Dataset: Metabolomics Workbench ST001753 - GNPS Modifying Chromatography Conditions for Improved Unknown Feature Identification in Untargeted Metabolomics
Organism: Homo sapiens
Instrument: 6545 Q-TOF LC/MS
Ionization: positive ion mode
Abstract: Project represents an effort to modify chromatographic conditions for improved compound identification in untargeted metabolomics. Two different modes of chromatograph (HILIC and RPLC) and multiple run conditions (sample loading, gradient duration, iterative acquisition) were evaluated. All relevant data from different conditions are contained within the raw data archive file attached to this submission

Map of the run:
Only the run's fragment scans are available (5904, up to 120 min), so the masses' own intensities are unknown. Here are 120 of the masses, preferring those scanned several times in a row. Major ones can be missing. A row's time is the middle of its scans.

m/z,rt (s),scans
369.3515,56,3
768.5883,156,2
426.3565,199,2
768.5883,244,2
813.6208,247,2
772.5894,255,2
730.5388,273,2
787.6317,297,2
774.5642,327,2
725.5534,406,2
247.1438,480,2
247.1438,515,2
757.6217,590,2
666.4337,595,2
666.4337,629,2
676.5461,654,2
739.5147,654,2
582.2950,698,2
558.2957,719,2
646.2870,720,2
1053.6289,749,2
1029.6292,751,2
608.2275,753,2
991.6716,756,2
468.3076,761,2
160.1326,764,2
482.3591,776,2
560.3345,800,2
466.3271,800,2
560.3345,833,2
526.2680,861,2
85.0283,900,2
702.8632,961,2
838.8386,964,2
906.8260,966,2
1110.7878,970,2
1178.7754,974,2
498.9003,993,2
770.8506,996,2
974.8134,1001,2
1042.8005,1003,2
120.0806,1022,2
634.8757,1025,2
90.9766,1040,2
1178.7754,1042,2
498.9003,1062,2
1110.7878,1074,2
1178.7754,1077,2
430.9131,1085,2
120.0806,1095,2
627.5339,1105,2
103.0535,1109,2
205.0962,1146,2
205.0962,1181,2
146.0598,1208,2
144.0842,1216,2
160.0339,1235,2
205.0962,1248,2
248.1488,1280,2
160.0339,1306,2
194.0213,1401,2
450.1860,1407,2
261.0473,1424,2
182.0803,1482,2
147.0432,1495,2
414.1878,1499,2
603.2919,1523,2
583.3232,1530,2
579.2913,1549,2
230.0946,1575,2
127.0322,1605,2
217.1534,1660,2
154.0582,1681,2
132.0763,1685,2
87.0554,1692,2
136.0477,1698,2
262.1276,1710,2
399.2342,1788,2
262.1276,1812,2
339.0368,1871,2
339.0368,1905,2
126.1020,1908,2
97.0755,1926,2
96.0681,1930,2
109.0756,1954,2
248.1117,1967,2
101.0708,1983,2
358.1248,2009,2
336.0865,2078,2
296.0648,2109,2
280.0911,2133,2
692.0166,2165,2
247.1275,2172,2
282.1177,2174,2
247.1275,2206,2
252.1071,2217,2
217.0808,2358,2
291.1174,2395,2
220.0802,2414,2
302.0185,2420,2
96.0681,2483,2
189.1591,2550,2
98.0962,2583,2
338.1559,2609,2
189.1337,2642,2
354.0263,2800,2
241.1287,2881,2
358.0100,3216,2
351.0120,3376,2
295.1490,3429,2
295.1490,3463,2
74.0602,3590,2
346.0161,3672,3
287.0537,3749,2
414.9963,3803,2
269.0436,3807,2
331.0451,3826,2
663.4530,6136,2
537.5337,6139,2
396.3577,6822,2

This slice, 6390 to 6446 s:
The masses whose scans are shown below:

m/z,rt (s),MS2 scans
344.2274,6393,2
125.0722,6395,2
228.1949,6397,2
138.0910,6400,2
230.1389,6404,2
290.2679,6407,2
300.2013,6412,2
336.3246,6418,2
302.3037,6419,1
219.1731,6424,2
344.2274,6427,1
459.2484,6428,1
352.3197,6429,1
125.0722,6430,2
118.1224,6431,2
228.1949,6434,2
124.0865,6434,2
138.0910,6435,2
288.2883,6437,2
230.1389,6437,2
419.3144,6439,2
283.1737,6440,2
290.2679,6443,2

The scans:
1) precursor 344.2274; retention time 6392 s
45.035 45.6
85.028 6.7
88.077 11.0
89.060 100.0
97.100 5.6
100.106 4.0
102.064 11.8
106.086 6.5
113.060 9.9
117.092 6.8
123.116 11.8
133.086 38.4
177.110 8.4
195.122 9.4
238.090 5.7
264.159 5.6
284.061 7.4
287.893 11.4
[M+NH4]+ of C14H30O8; probably heptaethylene glycol, OCCOCCOCCOCCOCCOCCOCCO or a near isomer. Likely class: Organooxygen compounds.
Assigned peaks: 45.035: C2H5O+; 85.028: C4H5O2+; 89.060: C4H9O2+; 97.100: C7H13+; 113.060: C6H9O2+; 117.092: C6H13O2+; 123.116: C9H15+; 133.086: C6H13O3+; 195.122: C8H19O5+
Candidates for C14H30O8 [M+NH4]+, with the chance of each: heptaethylene glycol, OCCOCCOCCOCCOCCOCCOCCO (0.49); not listed (0.51)

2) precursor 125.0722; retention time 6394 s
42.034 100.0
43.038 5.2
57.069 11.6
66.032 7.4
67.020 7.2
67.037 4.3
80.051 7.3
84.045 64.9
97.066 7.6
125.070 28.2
Composition C6H9N2O+; not identified further.
Assigned peaks: 42.034: C2H4N+ (C4H5NO lost); 57.069: C4H9+ (C2N2O lost); 80.051: C5H6N+ (CH3NO lost); 84.045: C4H6NO+ (C2H3N lost); 125.070: C6H9N2O+ precursor

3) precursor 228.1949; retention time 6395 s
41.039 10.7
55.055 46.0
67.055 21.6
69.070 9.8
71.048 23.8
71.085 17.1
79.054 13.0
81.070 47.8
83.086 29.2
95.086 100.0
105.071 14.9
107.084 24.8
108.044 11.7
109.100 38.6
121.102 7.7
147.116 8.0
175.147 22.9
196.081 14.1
Composition C13H26NO2+; not identified further.
Assigned peaks: 41.039: C3H5+; 55.055: C4H7+; 67.055: C5H7+; 69.070: C5H9+; 71.048: C4H7O+; 71.085: C5H11+; 79.054: C6H7+; 81.070: C6H9+; 83.086: C6H11+; 95.086: C7H11+; 105.071: C8H9+; 121.102: C9H13+; 147.116: C11H15+; 175.147: C13H19+ (2 H2O + NH3 lost)

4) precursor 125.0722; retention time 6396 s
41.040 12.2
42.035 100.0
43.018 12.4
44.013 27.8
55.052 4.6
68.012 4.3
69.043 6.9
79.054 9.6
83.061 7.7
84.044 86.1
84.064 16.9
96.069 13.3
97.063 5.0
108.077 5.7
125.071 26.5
Composition C6H9N2O+; not identified further.
Assigned peaks: 42.035: C2H4N+ (C4H5NO lost); 43.018: C2H3O+ (C4H6N2 lost); 44.013: CH2NO+ (C5H7N lost); 68.012: C3H2NO+ (C3H7N lost); 83.061: C4H7N2+ (C2H2O lost); 84.044: C4H6NO+ (C2H3N lost); 125.071: C6H9N2O+ precursor

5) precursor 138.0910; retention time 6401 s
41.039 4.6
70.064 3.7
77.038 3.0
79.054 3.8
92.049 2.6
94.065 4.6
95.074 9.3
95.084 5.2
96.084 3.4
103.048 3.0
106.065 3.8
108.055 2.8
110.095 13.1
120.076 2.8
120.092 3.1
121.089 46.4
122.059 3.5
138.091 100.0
Ion C8H12NO+, likely [M+H]+ of C8H11NO; structure open.
Assigned peaks: 41.039: C3H5+ (C5H7NO lost); 70.064: C4H8N+ (C4H4O lost); 77.038: C6H5+ (C2H7NO lost); 79.054: C6H7+ (C2H5NO lost); 92.049: C6H6N+ (C2H6O lost); 94.065: C6H8N+ (C2H4O lost); 106.065: C7H8N+ (CH4O lost); 110.095: C7H12N+ (CO lost); 138.091: C8H12NO+ precursor
Candidates, with the chance of each: 2,4,6-Trimethylpyridine 1-oxide, Cc1cc(C)[n+]([O-])c(C)c1 as [M+H]+ (0.25); 1-hydroxy-2,4,5-trimethylpyridin-1-ium, Cc1cc(C)[n+](O)cc1C as [M]+ (0.13); 1-hydroxy-2,3,6-trimethylpyridin-1-ium, Cc1ccc(C)[n+](O)c1C as [M]+ (0.09); 1-hydroxy-2,3,4-trimethylpyridin-1-ium, Cc1cc[n+](O)c(C)c1C as [M]+ (0.07); 2,3,5-trimethyl-1-oxidopyridin-1-ium, Cc1cc(C)c(C)[n+]([O-])c1 as [M+H]+ (0.04); not listed (0.42)

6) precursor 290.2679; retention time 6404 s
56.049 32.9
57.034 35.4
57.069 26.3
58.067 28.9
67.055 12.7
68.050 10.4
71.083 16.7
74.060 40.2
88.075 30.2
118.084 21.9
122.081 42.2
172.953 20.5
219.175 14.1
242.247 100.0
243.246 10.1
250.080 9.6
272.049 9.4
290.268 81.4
[M+H]+ of C16H35NO3; a weak lead is N,N-bis(2-hydroxyethyl)dodecan-1-amine oxide, CCCCCCCCCCCC[N+]([O-])(CCO)CCO or something close to it. Likely class: Organonitrogen compounds.
Assigned peaks: 56.049: C3H6N+; 57.034: C3H5O+; 57.069: C4H9+; 67.055: C5H7+; 68.050: C4H6N+; 74.060: C3H8NO+; 88.075: C4H10NO+; 122.081: C4H12NO3+; 242.247: C15H32NO+ (CH4O2 lost); 290.268: C16H36NO3+ precursor
Candidates for C16H35NO3 [M+H]+, with the chance of each: N,N-bis(2-hydroxyethyl)dodecan-1-amine oxide, CCCCCCCCCCCC[N+]([O-])(CCO)CCO (0.29); not listed (0.71)

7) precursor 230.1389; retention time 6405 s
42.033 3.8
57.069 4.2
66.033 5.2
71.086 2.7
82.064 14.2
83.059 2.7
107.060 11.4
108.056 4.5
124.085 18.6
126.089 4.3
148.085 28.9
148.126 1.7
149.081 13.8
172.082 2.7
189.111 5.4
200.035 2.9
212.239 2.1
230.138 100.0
Composition C12H16N5+; not identified further. Likely class: Diazines.
Assigned peaks: 42.033: C2H4N+; 57.069: C4H9+; 66.033: C4H4N+; 71.086: C5H11+; 82.064: C5H8N+; 83.059: C4H7N2+; 107.060: C6H7N2+; 108.056: C5H6N3+; 149.081: C7H9N4+ (C5H7N lost); 230.138: C12H16N5+ precursor

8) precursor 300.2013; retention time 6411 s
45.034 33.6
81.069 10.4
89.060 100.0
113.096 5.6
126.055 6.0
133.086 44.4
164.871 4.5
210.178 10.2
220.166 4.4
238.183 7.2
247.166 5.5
Likely Hexaethylene glycol, OCCOCCOCCOCCOCCOCCO (C12H26O7, [M+NH4]+).
Assigned peaks: 45.034: C2H5O+; 81.069: C6H9+; 89.060: C4H9O2+ (piece *CCOCCO); 113.096: C7H13O+; 133.086: C6H13O3+ (piece *CCOCCOCCO)
Candidates for C12H26O7 [M+NH4]+, with the chance of each: Hexaethylene glycol, OCCOCCOCCOCCOCCOCCO (0.87); not listed (0.13)

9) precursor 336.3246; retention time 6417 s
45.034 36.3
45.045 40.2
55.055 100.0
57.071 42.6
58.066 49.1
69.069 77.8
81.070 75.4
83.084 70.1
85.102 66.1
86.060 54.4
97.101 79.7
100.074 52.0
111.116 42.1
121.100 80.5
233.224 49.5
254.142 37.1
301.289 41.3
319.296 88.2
A weak lead: FA 22:2 amide, C22H41NO, [M+H]+.

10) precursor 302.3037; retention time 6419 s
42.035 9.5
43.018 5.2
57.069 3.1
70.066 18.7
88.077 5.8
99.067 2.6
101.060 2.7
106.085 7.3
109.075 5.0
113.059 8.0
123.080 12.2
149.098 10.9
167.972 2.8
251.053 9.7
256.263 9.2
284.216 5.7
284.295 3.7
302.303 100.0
Ion C18H40NO2+, likely [M+H]+ of C18H39NO2; structure open.

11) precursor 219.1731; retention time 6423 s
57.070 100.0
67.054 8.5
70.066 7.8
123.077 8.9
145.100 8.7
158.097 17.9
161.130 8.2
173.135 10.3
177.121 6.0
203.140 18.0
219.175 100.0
Ion C15H23O+, likely [M+H]+ of C15H22O; structure open. A better scan would help confirm this.
Assigned peaks: 57.070: C4H9+; 67.054: C5H7+; 145.100: C11H13+ (C4H10O lost); 219.175: C15H23O+ precursor
Candidates, with the chance of each: 3,5-Di-tert-butylbenzaldehyde, CC(C)(C)c1cc(C=O)cc(C(C)(C)C)c1 as [M+H]+ (0.28); 3,5-Di-tert-butyl-4-hydroxybenzyl alcohol, CC(C)(C)c1cc(CO)cc(C(C)(C)C)c1O as [M+H-H2O]+ (0.06); not listed (0.66)

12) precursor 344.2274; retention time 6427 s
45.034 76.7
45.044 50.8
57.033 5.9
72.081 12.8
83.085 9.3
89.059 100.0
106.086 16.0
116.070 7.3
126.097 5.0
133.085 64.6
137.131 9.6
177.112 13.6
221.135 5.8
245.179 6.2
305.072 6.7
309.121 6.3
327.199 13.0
[M+NH4]+ of C14H30O8: heptaethylene glycol, OCCOCCOCCOCCOCCOCCOCCO. Likely class: Organooxygen compounds.
Assigned peaks: 45.034: C2H5O+; 57.033: C3H5O+; 83.085: C6H11+; 89.059: C4H9O2+ (piece *CCOCCO); 133.085: C6H13O3+ (piece *CCOCCOCCO); 177.112: C8H17O4+ (piece *CCOCCOCCOCCO); 327.199: C14H31O8+ (NH3 lost)
Candidates for C14H30O8 [M+NH4]+, with the chance of each: heptaethylene glycol, OCCOCCOCCOCCOCCOCCOCCO (0.94); not listed (0.06)

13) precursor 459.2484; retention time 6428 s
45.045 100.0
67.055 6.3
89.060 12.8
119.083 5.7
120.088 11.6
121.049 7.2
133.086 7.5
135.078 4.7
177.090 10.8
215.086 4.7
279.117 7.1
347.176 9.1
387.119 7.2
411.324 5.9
Best ion formula, uncertain: C26H31N6O2+. This spectrum alone may not be enough to confirm it.
Assigned peaks: 67.055: C5H7+; 177.090: C11H13O2+; 215.086: C17H11+; 279.117: C22H15+; 347.176: C22H23N2O2+

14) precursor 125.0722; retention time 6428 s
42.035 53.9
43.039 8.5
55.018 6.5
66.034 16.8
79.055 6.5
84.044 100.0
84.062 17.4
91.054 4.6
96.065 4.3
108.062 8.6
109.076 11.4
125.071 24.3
Composition C6H9N2O+; not identified further.
Assigned peaks: 42.035: C2H4N+ (C4H5NO lost); 55.018: C3H3O+ (C3H6N2 lost); 66.034: C4H4N+ (C2H5NO lost); 84.044: C4H6NO+ (C2H3N lost); 125.071: C6H9N2O+ precursor

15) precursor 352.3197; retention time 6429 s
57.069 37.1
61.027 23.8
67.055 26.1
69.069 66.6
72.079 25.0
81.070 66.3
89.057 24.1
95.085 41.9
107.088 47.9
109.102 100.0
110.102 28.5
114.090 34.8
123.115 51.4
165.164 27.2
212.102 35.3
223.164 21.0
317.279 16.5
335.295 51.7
Best ion formula, uncertain: C22H42NO2+.
Assigned peaks: 57.069: C4H9+; 67.055: C5H7+; 69.069: C5H9+; 81.070: C6H9+; 95.085: C7H11+; 109.102: C8H13+; 114.090: C6H12NO+; 165.164: C12H21+; 335.295: C22H39O2+ (NH3 lost)

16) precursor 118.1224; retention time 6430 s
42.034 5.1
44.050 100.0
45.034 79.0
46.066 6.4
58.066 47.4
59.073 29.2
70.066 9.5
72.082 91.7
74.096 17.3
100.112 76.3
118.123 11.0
N,N-Diethylethanolamine, C6H15NO, [M+H]+, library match (level 2). SMILES CCN(CC)CCO. Compound class: Organonitrogen compounds.
Assigned peaks: 44.050: C2H6N+ (C4H10O lost); 45.034: C2H5O+ (C4H11N lost); 46.066: C2H8N+ (C4H8O lost); 58.066: C3H8N+ (C3H8O lost); 70.066: C4H8N+; 72.082: C4H10N+ (C2H6O lost); 74.096: C4H12N+ (C2H4O lost); 100.112: C6H14N+ (H2O lost); 118.123: C6H16NO+ precursor

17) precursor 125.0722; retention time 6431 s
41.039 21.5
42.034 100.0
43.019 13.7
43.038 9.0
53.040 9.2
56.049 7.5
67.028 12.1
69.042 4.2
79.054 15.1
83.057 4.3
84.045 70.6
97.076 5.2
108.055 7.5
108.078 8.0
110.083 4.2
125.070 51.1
Composition C6H9N2O+; not identified further.
Assigned peaks: 41.039: C3H5+ (C3H4N2O lost); 42.034: C2H4N+ (C4H5NO lost); 43.019: C2H3O+ (C4H6N2 lost); 56.049: C3H6N+ (C3H3NO lost); 67.028: C3H3N2+ (C3H6O lost); 84.045: C4H6NO+ (C2H3N lost); 97.076: C5H9N2+ (CO lost); 125.070: C6H9N2O+ precursor

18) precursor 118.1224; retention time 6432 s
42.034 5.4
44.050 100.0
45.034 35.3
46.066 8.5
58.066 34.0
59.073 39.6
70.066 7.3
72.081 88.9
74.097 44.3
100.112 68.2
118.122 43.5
C6H15NO, seen as [M+H]+. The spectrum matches N,N-Diethylethanolamine, CCN(CC)CCO (MSI level 2). (Organic nitrogen compounds > Organonitrogen compounds).
Assigned peaks: 44.050: C2H6N+ (C4H10O lost); 45.034: C2H5O+ (C4H11N lost); 46.066: C2H8N+ (C4H8O lost); 58.066: C3H8N+ (C3H8O lost); 70.066: C4H8N+; 72.081: C4H10N+ (C2H6O lost); 74.097: C4H12N+ (C2H4O lost); 100.112: C6H14N+ (H2O lost); 118.122: C6H16NO+ precursor

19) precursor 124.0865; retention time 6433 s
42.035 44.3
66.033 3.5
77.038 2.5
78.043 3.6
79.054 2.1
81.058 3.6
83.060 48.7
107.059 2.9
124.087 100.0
Composition C6H10N3+; not identified further. May be an in-source fragment.
Assigned peaks: 42.035: C2H4N+ (C4H6N2 lost); 66.033: C4H4N+ (C2H6N2 lost); 83.060: C4H7N2+ (C2H3N lost); 124.087: C6H10N3+ precursor

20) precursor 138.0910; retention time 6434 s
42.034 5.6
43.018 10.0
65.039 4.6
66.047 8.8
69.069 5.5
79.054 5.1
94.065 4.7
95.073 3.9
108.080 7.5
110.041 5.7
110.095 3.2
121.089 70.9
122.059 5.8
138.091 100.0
Composition C8H12NO+; not identified further.
Assigned peaks: 42.034: C2H4N+ (C6H8O lost); 43.018: C2H3O+ (C6H9N lost); 65.039: C5H5+ (C3H7NO lost); 69.069: C5H9+ (C3H3NO lost); 79.054: C6H7+ (C2H5NO lost); 94.065: C6H8N+ (C2H4O lost); 108.080: C7H10N+ (CH2O lost); 122.059: C7H8NO+ (CH4 lost); 138.091: C8H12NO+ precursor
Candidates, with the chance of each: 2,4,6-Trimethylpyridine 1-oxide, Cc1cc(C)[n+]([O-])c(C)c1 as [M+H]+ (0.17); 1-hydroxy-3,4,5-trimethylpyridin-1-ium, Cc1c[n+](O)cc(C)c1C as [M]+ (0.09); 1-hydroxy-2,3,4-trimethylpyridin-1-ium, Cc1cc[n+](O)c(C)c1C as [M]+ (0.09); 1-hydroxy-2,3,6-trimethylpyridin-1-ium, Cc1ccc(C)[n+](O)c1C as [M]+ (0.08); 2,4,5-trimethyl-1-oxidopyridin-1-ium, Cc1cc(C)[n+]([O-])cc1C as [M+H]+ (0.04); not listed (0.53)

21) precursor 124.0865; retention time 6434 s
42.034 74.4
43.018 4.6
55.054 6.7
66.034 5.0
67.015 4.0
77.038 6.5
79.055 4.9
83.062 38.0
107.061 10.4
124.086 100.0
Composition C6H10N3+; not identified further. May be an in-source fragment.
Assigned peaks: 42.034: C2H4N+ (C4H6N2 lost); 55.054: C4H7+ (C2H3N3 lost); 66.034: C4H4N+ (C2H6N2 lost); 107.061: C6H7N2+ (NH3 lost); 124.086: C6H10N3+ precursor

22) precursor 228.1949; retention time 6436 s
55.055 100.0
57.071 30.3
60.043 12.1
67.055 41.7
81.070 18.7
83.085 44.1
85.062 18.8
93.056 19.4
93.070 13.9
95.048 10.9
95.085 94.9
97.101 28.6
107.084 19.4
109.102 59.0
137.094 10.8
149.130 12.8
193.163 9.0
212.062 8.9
Composition C13H26NO2+; not identified further.
Assigned peaks: 55.055: C4H7+; 57.071: C4H9+; 60.043: C2H6NO+; 67.055: C5H7+; 81.070: C6H9+; 83.085: C6H11+; 93.070: C7H9+; 95.048: C6H7O+; 95.085: C7H11+; 97.101: C7H13+; 107.084: C8H11+; 109.102: C8H13+
Candidates for C13H25NO2 [M+H]+, with the chance of each: 13-aminotridec-8-enoic acid, NCCCCC=CCCCCCCC(=O)O (0.18); not listed (0.82)

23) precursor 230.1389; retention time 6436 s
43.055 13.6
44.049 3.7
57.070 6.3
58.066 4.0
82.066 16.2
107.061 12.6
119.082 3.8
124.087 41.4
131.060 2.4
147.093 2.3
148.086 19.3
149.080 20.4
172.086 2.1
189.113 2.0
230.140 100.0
Composition C12H16N5+; not identified further. Likely class: Diazines.
Assigned peaks: 43.055: C3H7+; 44.049: C2H6N+; 57.070: C4H9+; 58.066: C3H8N+; 82.066: C5H8N+; 107.061: C6H7N2+; 124.087: C6H10N3+; 131.060: C8H7N2+ (C4H9N3 lost); 148.086: C8H10N3+ (C4H6N2 lost); 172.086: C10H10N3+ (C2H6N2 lost); 189.113: C10H13N4+ (C2H3N lost); 230.140: C12H16N5+ precursor

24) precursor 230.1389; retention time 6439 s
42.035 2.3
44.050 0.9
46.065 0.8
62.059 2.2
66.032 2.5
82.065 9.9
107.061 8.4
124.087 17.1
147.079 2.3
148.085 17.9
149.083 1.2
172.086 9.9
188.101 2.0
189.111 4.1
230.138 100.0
Composition C12H16N5+; not identified further. Likely class: Diazines.
Assigned peaks: 44.050: C2H6N+; 46.065: C2H8N+; 82.065: C5H8N+; 107.061: C6H7N2+; 124.087: C6H10N3+; 149.083: C7H9N4+ (C5H7N lost); 172.086: C10H10N3+ (C2H6N2 lost); 230.138: C12H16N5+ precursor

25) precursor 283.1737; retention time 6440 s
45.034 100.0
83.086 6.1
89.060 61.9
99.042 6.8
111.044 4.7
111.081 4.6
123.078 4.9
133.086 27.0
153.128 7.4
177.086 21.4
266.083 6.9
Hexaethylene glycol, OCCOCCOCCOCCOCCOCCO or a close isomer (C12H26O7, [M+H]+). Likely class: Organooxygen compounds.
Assigned peaks: 45.034: C2H5O+; 83.086: C6H11+; 89.060: C4H9O2+; 111.044: C6H7O2+; 111.081: C7H11O+; 133.086: C6H13O3+; 153.128: C10H17O+
Candidates for C12H26O7 [M+H]+, with the chance of each: Hexaethylene glycol, OCCOCCOCCOCCOCCOCCO (0.47); not listed (0.53)

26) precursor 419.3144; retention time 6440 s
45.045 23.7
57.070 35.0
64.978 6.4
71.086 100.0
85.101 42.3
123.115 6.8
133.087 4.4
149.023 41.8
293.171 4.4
Putatively Diisononyl phthalate (C26H42O4, [M+H]+): C(CCCCOC(=O)c1ccccc1C(=O)OCCCCCCC(C)C)CC(C)C Could also be Maxacalcitol (C=C1C(=CC=C2CCCC3(C)C2CCC3C(C)OCCC(C)(C)O)CC(O)CC1O). Belongs to Benzene and substituted derivatives.
Assigned peaks: 57.070: C4H9+; 71.086: C5H11+; 85.101: C6H13+; 149.023: C8H5O3+

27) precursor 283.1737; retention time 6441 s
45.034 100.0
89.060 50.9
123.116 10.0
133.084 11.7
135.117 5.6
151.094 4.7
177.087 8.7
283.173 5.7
Hexaethylene glycol, OCCOCCOCCOCCOCCOCCO or a close isomer (C12H26O7, [M+H]+). Likely class: Organooxygen compounds.
Assigned peaks: 45.034: C2H5O+; 89.060: C4H9O2+; 123.116: C9H15+; 135.117: C10H15+; 283.173: C12H27O7+ precursor
Candidates for C12H26O7 [M+H]+, with the chance of each: Hexaethylene glycol, OCCOCCOCCOCCOCCOCCO (0.47); not listed (0.53)

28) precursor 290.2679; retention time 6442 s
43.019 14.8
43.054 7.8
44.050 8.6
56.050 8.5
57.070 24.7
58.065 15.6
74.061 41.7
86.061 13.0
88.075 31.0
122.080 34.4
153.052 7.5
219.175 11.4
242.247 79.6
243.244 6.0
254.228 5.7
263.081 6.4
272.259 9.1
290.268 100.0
[M+H]+ of C16H35NO3; a weak lead is N,N-bis(2-hydroxyethyl)dodecan-1-amine oxide, CCCCCCCCCCCC[N+]([O-])(CCO)CCO or something close to it. Likely class: Organonitrogen compounds.
Assigned peaks: 43.019: C2H3O+; 43.054: C3H7+; 44.050: C2H6N+; 56.050: C3H6N+; 57.070: C4H9+; 58.065: C3H8N+; 74.061: C3H8NO+; 86.061: C4H8NO+; 88.075: C4H10NO+; 122.080: C4H12NO3+; 242.247: C15H32NO+ (CH4O2 lost); 272.259: C16H34NO2+ (H2O lost); 290.268: C16H36NO3+ precursor

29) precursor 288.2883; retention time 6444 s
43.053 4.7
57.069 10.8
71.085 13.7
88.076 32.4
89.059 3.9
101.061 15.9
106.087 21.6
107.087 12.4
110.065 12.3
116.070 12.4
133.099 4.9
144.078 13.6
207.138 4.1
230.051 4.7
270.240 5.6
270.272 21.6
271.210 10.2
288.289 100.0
Composition C17H38NO2+; not identified further.

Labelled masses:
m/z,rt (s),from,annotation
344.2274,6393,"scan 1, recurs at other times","likely heptaethylene glycol or an isomer, C14H30O8 [M+NH4]+, usually a lab contaminant (perhaps background, or a peak's tail)"
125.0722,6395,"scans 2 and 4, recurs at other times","C6H9N2O+ (perhaps background, or a peak's tail)"
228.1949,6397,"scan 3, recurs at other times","C13H26NO2+ (perhaps background, or a peak's tail)"
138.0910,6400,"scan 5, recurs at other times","probably C8H11NO [M+H]+ (perhaps background, or a peak's tail)"
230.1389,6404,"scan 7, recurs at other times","C12H16N5+ (perhaps background, or a peak's tail)"
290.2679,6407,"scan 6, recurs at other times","tentatively N,N-bis(2-hydroxyethyl)dodecan-1-amine oxide or an isomer, C16H35NO3 [M+H]+, usually a lab contaminant (perhaps background, or a peak's tail)"
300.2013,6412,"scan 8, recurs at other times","likely Hexaethylene glycol, C12H26O7 [M+NH4]+, usually a lab contaminant (perhaps background, or a peak's tail)"
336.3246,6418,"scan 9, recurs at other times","tentatively FA 22:2 amide, C22H41NO [M+H]+, usually a lab contaminant (perhaps background, or a peak's tail)"
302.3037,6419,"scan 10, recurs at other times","probably C18H39NO2 [M+H]+ (perhaps background, or a peak's tail)"
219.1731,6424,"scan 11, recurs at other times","probably C15H22O [M+H]+ (perhaps background, or a peak's tail)"
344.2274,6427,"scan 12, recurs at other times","heptaethylene glycol, C14H30O8 [M+NH4]+, usually a lab contaminant (perhaps background, or a peak's tail)"
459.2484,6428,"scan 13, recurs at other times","tentatively C26H31N6O2+ (perhaps background, or a peak's tail)"
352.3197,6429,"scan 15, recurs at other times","tentatively C22H42NO2+ (perhaps background, or a peak's tail)"
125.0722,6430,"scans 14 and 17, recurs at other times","C6H9N2O+ (perhaps background, or a peak's tail)"
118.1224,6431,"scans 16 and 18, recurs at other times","putatively N,N-Diethylethanolamine, C6H15NO [M+H]+, usually a lab contaminant (perhaps background, or a peak's tail)"
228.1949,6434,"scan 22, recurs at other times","C13H26NO2+ (perhaps background, or a peak's tail)"
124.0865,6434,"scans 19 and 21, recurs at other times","C6H10N3+ (perhaps background, or a peak's tail)"
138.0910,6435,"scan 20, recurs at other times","C8H12NO+ (perhaps background, or a peak's tail)"
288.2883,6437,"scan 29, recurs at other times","probably C17H38NO2+ (perhaps background, or a peak's tail)"
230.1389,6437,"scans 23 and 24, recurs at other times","C12H16N5+ (perhaps background, or a peak's tail)"
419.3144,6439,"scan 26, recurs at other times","putatively Diisononyl phthalate or an isomer, C26H42O4 [M+H]+, usually a lab contaminant (perhaps background, or a peak's tail)"
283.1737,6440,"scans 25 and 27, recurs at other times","Hexaethylene glycol or an isomer, C12H26O7 [M+H]+, usually a lab contaminant (perhaps background, or a peak's tail)"
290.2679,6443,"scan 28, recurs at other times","tentatively N,N-bis(2-hydroxyethyl)dodecan-1-amine oxide or an isomer, C16H35NO3 [M+H]+, usually a lab contaminant (perhaps background, or a peak's tail)"